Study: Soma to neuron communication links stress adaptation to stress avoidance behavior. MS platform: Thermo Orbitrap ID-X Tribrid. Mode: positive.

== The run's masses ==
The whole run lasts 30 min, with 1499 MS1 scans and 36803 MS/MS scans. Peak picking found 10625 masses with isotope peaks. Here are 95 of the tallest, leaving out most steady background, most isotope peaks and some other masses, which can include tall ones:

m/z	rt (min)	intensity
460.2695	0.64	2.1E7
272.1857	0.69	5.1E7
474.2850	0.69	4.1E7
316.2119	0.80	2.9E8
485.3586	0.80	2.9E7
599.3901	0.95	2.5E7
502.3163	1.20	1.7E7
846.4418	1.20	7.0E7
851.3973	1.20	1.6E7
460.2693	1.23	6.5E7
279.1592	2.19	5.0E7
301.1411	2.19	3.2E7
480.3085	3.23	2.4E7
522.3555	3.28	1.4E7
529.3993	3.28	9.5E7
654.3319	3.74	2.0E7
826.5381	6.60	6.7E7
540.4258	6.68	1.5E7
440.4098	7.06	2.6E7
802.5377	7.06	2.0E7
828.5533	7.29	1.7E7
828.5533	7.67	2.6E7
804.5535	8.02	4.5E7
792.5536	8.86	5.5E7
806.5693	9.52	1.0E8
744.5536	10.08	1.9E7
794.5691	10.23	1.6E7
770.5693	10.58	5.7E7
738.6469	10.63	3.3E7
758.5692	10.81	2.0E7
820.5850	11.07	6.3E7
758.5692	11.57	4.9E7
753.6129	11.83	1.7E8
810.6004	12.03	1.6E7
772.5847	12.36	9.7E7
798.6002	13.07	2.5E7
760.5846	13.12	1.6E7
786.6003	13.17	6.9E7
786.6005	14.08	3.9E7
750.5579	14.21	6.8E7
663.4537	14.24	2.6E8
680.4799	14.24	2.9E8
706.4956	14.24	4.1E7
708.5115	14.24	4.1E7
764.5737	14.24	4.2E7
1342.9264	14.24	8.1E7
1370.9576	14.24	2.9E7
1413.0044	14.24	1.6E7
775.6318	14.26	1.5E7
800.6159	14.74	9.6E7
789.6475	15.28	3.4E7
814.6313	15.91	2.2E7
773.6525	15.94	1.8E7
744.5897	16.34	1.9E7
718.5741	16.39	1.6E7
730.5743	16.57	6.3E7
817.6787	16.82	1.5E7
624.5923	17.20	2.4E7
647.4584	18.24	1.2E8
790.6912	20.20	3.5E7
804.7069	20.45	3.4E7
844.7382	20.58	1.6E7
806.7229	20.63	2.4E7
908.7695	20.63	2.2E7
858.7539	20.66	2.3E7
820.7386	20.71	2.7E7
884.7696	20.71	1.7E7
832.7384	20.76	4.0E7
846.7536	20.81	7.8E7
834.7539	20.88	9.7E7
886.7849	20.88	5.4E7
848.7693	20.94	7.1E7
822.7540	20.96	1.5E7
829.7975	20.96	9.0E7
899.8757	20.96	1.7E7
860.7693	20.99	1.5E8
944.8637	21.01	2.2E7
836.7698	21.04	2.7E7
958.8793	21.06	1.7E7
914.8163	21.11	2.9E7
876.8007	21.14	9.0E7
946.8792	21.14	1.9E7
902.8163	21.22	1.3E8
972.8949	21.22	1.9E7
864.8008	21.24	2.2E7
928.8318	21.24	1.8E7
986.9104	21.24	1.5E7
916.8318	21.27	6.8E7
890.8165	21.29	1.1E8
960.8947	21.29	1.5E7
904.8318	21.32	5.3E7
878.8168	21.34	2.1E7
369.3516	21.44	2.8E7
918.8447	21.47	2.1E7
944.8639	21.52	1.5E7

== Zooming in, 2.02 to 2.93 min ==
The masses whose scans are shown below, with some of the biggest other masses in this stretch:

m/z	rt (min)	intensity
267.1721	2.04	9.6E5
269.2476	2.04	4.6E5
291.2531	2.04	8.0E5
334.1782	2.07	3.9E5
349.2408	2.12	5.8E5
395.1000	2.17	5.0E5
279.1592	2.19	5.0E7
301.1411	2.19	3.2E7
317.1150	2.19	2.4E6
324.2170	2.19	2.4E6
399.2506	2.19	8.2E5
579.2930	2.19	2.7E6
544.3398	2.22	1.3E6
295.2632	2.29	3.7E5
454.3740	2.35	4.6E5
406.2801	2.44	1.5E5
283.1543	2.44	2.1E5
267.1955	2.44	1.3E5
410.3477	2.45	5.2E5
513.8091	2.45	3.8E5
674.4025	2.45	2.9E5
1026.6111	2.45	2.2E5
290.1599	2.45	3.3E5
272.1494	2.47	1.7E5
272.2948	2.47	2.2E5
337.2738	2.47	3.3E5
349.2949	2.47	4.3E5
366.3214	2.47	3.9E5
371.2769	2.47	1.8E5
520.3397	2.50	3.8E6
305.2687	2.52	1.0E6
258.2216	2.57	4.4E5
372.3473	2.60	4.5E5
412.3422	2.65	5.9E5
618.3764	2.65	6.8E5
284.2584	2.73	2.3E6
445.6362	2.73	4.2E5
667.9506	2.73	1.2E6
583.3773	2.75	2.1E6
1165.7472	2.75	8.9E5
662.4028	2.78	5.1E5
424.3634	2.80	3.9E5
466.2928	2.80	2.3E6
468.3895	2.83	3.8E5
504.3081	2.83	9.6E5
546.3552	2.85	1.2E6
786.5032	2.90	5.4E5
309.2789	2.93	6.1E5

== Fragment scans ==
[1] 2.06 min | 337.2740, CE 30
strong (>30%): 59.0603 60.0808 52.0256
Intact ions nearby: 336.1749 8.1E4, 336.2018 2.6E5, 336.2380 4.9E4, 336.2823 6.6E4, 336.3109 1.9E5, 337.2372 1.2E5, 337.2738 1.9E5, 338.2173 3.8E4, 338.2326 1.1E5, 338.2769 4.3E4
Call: Best ion formula, uncertain: C21H37O3+. A better scan would help confirm this. Some main peaks are unassigned, so the spectrum may be mixed. The spectrum may be mixed.

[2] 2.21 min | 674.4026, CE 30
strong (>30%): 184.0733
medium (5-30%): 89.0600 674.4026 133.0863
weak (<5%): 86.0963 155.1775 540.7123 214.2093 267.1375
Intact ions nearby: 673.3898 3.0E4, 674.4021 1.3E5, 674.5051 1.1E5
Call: Likely the lipid PS 28:3 (C34H60NO10P, [M+H]+).
Peak assignments:
86.0963: C5H12N+
184.0733: C5H15NO4P+
674.4026: precursor

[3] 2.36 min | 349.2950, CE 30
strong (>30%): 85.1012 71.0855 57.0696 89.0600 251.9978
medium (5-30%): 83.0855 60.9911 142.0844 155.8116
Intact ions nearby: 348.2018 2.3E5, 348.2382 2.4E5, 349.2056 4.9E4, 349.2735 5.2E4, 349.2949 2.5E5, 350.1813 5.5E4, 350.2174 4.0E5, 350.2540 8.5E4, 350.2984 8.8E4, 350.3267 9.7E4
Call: Likely formula C19H40O5 ([M+H]+, ion C19H41O5+).
Peak assignments:
57.0696: C4H9+
60.9911: CHO3+
71.0855: C5H11+
83.0855: C6H11+
85.1012: C6H13+

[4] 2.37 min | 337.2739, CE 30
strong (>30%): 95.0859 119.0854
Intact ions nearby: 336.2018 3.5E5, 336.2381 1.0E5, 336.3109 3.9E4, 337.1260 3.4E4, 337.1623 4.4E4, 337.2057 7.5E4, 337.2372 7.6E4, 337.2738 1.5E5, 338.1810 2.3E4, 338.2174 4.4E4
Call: A weak lead: MG 18:2, C21H38O4, [M+H-H2O]+. A better scan would help confirm this. The spectrum may be mixed.
Peak assignments:
95.0859: C7H11+
119.0854: C9H11+

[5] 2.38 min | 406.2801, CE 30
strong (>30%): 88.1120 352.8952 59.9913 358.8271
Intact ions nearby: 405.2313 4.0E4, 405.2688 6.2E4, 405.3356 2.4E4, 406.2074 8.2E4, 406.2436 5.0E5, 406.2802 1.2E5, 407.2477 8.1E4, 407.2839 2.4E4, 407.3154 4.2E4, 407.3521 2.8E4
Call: Best ion formula, uncertain: C20H40NO7+. A better scan would help confirm this. Some main peaks are unassigned, so the spectrum may be mixed. The spectrum may be mixed.

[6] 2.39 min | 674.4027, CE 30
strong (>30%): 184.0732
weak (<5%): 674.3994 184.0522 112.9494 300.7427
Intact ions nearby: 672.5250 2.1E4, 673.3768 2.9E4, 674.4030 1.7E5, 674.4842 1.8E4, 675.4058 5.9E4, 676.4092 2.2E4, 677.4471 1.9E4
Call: Likely the lipid PS 28:3 (C34H60NO10P, [M+H]+). A better scan would help confirm this.
Peak assignments:
184.0732: C5H15NO4P+
674.3994: precursor

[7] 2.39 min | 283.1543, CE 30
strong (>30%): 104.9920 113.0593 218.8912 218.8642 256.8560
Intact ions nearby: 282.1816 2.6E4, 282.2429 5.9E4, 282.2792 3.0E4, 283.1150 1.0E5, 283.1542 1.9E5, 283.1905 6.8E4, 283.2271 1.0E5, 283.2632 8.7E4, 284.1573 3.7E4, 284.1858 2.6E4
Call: Ion formula C15H23O5+; adduct and structure open. A better scan would help confirm this. Some main peaks are unassigned, so the spectrum may be mixed. The spectrum may be mixed.

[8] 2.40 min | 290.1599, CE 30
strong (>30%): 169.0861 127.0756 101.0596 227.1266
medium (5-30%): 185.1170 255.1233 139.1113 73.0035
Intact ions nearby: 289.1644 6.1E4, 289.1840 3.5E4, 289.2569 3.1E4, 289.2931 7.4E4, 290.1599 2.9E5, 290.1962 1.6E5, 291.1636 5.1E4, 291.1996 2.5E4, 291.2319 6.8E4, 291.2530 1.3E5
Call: Likely formula C13H20O6 ([M+NH4]+, ion C13H24NO6+).
Peak assignments:
101.0596: C5H9O2+
127.0756: C7H11O2+
139.1113: C9H15O+
169.0861: C9H13O3+
185.1170: C10H17O3+
227.1266: C12H19O4+ (loss of CH5NO2)
255.1233: C13H19O5+ (loss of H2O + NH3)

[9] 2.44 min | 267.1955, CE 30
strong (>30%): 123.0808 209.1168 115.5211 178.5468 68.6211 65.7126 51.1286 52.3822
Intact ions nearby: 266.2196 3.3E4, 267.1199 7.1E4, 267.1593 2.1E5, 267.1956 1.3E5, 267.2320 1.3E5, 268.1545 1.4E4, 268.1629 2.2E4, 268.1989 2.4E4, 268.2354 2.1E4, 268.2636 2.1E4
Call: Best ion formula, uncertain: C16H27O3+. A better scan would help confirm this. Some main peaks are unassigned, so the spectrum may be mixed. The spectrum may be mixed.

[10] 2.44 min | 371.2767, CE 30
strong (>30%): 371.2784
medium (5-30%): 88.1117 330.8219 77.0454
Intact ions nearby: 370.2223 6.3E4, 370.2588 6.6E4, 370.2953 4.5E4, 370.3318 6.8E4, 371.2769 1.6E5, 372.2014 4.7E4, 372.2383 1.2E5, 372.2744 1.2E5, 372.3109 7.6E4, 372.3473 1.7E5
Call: Elutes with scan 3, and the two masses fit one molecule, C19H40O5, as [M+H]+ there and [M+Na]+ here. The ion is then C19H40NaO5+.

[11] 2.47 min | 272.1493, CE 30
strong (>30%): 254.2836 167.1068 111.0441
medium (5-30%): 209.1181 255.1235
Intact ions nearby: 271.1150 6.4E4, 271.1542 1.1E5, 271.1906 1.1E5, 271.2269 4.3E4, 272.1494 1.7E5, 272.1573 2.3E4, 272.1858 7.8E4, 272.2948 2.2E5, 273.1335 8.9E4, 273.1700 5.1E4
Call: Best ion formula, uncertain: C13H22NO5+. A better scan would help confirm this. The spectrum may be mixed.

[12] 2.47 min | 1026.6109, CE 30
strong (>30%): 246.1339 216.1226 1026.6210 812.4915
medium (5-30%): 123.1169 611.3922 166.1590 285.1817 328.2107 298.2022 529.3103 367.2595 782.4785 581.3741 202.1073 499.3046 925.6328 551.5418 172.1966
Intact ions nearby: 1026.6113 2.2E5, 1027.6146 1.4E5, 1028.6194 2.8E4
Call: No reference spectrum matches. No confident formula. By mass alone: 166.1590 C11H20N+, 123.1169 C9H15+.

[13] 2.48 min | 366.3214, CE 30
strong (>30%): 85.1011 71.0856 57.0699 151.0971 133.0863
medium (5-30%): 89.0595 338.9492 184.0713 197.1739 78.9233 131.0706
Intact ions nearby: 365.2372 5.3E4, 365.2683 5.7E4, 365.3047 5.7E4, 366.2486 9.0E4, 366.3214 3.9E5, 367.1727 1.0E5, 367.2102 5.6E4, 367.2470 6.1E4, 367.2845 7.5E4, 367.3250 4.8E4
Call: Likely formula C19H40O5 ([M+NH4]+, ion C19H44NO5+). Class: Organooxygen compounds.
Peak assignments:
57.0699: C4H9+
71.0856: C5H11+
85.1011: C6H13+
131.0706: C6H11O3+
151.0971: C6H15O4+
Ranked candidates for C19H40O5 [M+NH4]+:
2-[2-[2-(2-undecoxyethoxy)ethoxy]ethoxy]ethanol, CCCCCCCCCCCOCCOCCOCCOCCO, p=15%
2-[2-[2-[2-(2-methyldecoxy)ethoxy]ethoxy]ethoxy]ethanol, CCCCCCCCC(C)COCCOCCOCCOCCO, p=3%
not listed, p=82%

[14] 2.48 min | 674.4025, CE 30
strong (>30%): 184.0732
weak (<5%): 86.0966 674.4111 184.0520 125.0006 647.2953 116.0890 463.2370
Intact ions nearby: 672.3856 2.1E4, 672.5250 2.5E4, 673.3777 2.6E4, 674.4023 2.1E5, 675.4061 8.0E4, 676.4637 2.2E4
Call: Likely the lipid PS 28:3 (C34H60NO10P, [M+H]+). A better scan would help confirm this.
Peak assignments:
184.0732: C5H15NO4P+

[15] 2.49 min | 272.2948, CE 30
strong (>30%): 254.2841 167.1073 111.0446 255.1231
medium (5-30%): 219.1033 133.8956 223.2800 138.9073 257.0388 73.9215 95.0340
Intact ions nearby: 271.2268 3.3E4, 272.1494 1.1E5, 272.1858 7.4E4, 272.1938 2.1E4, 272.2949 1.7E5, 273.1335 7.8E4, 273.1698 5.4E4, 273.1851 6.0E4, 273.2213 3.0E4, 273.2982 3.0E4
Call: Likely formula C17H37NO ([M+H]+, ion C17H38NO+). Some main peaks are unassigned, so the spectrum may be mixed. The spectrum may be mixed.

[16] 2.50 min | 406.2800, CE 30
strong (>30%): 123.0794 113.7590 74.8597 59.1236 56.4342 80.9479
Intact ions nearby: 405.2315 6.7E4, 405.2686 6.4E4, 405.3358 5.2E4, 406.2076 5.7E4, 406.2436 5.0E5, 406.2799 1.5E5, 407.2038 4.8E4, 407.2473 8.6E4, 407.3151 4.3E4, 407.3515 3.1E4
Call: Best ion formula, uncertain: C20H40NO7+. A better scan would help confirm this. Some main peaks are unassigned, so the spectrum may be mixed. The spectrum may be mixed.

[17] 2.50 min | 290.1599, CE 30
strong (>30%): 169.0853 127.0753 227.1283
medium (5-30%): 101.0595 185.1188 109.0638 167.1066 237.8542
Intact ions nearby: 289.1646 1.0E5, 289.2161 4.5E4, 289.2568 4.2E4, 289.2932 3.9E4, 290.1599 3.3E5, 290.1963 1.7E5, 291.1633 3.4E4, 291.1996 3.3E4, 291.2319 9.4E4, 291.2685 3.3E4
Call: Likely formula C13H20O6 ([M+NH4]+, ion C13H24NO6+).
Peak assignments:
101.0595: C5H9O2+
109.0638: C7H9O+
127.0753: C7H11O2+
167.1066: C10H15O2+
169.0853: C9H13O3+
227.1283: C12H19O4+ (loss of CH5NO2)

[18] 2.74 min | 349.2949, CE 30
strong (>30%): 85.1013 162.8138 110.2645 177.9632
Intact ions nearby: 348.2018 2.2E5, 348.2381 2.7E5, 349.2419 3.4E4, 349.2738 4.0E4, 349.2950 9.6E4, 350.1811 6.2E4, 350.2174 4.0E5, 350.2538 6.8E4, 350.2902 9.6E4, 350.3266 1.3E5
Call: Best ion formula, uncertain: C19H41O5+. A better scan would help confirm this. Some main peaks are unassigned, so the spectrum may be mixed. The spectrum may be mixed.

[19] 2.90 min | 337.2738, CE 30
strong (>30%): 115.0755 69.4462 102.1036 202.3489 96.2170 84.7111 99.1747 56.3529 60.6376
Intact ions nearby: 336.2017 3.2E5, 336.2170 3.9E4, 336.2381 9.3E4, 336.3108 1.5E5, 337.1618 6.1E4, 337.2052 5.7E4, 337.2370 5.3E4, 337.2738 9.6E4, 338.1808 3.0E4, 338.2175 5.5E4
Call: Ion formula C21H37O3+; adduct and structure open. A better scan would help confirm this. Some main peaks are unassigned, so the spectrum may be mixed. The spectrum may be mixed.

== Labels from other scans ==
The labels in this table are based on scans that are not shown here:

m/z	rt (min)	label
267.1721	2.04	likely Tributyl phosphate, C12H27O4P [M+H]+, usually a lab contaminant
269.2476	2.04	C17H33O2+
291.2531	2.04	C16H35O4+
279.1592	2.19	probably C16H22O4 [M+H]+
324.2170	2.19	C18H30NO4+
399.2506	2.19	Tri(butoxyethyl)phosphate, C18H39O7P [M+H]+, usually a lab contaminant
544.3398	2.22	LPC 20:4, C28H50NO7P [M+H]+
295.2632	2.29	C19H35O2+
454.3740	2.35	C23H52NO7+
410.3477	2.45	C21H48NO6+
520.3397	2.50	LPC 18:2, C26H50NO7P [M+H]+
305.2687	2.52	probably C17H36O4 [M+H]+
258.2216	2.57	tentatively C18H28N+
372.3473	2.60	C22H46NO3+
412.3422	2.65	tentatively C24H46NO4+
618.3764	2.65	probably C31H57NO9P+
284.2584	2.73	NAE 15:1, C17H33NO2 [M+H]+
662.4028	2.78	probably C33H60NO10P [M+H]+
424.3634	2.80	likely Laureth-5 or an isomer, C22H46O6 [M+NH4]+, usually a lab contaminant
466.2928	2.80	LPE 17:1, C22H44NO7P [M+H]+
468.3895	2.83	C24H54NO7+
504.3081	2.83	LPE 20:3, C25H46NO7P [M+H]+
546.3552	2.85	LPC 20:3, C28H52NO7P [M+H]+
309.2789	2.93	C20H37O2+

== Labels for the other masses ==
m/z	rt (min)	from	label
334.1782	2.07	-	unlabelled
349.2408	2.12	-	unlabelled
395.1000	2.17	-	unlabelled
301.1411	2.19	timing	probably [M+Na]+ of the molecule that gives 279.1592 (C16H22O4)
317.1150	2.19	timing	probably [M+K]+ of the molecule that gives 279.1592 (C16H22O4)
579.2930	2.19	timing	probably [2M+Na]+ of the molecule that gives 279.1592 (C16H22O4)
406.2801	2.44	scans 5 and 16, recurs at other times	tentatively C20H40NO7+ (the spectrum may be mixed) (perhaps background, or a peak's tail)
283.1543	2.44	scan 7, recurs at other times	probably C15H23O5+ (the spectrum may be mixed) (perhaps background, or a peak's tail)
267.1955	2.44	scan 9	tentatively C16H27O3+ (the spectrum may be mixed)
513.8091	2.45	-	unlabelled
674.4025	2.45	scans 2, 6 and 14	likely PS 28:3, C34H60NO10P [M+H]+
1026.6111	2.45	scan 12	unlabelled
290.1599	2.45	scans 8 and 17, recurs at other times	probably C13H20O6 [M+NH4]+ (perhaps background, or a peak's tail)
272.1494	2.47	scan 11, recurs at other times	tentatively C13H22NO5+ (the spectrum may be mixed) (perhaps background, or a peak's tail)
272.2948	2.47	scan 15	probably C17H37NO [M+H]+ (the spectrum may be mixed)
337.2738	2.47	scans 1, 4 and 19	tentatively MG 18:2, C21H38O4 [M+H-H2O]+ (the spectrum may be mixed)
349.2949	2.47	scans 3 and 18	probably C19H40O5 [M+H]+
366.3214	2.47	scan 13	probably C19H40O5 [M+NH4]+
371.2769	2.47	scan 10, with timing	probably [M+Na]+ of the molecule that gives 349.2949 (C19H40O5)
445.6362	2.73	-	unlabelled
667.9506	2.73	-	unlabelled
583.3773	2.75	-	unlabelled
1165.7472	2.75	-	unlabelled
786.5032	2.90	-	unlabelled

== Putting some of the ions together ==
- At 2.19 min, 4 masses probably come from one molecule, C16H22O4: 279.1592 [M+H]+, 301.1411 [M+Na]+, 317.1150 [M+K]+ and 579.2930 [2M+Na]+.
- At 2.47 min, 2 masses probably come from one molecule, C19H40O5: 349.2949 [M+H]+ and 371.2769 [M+Na]+.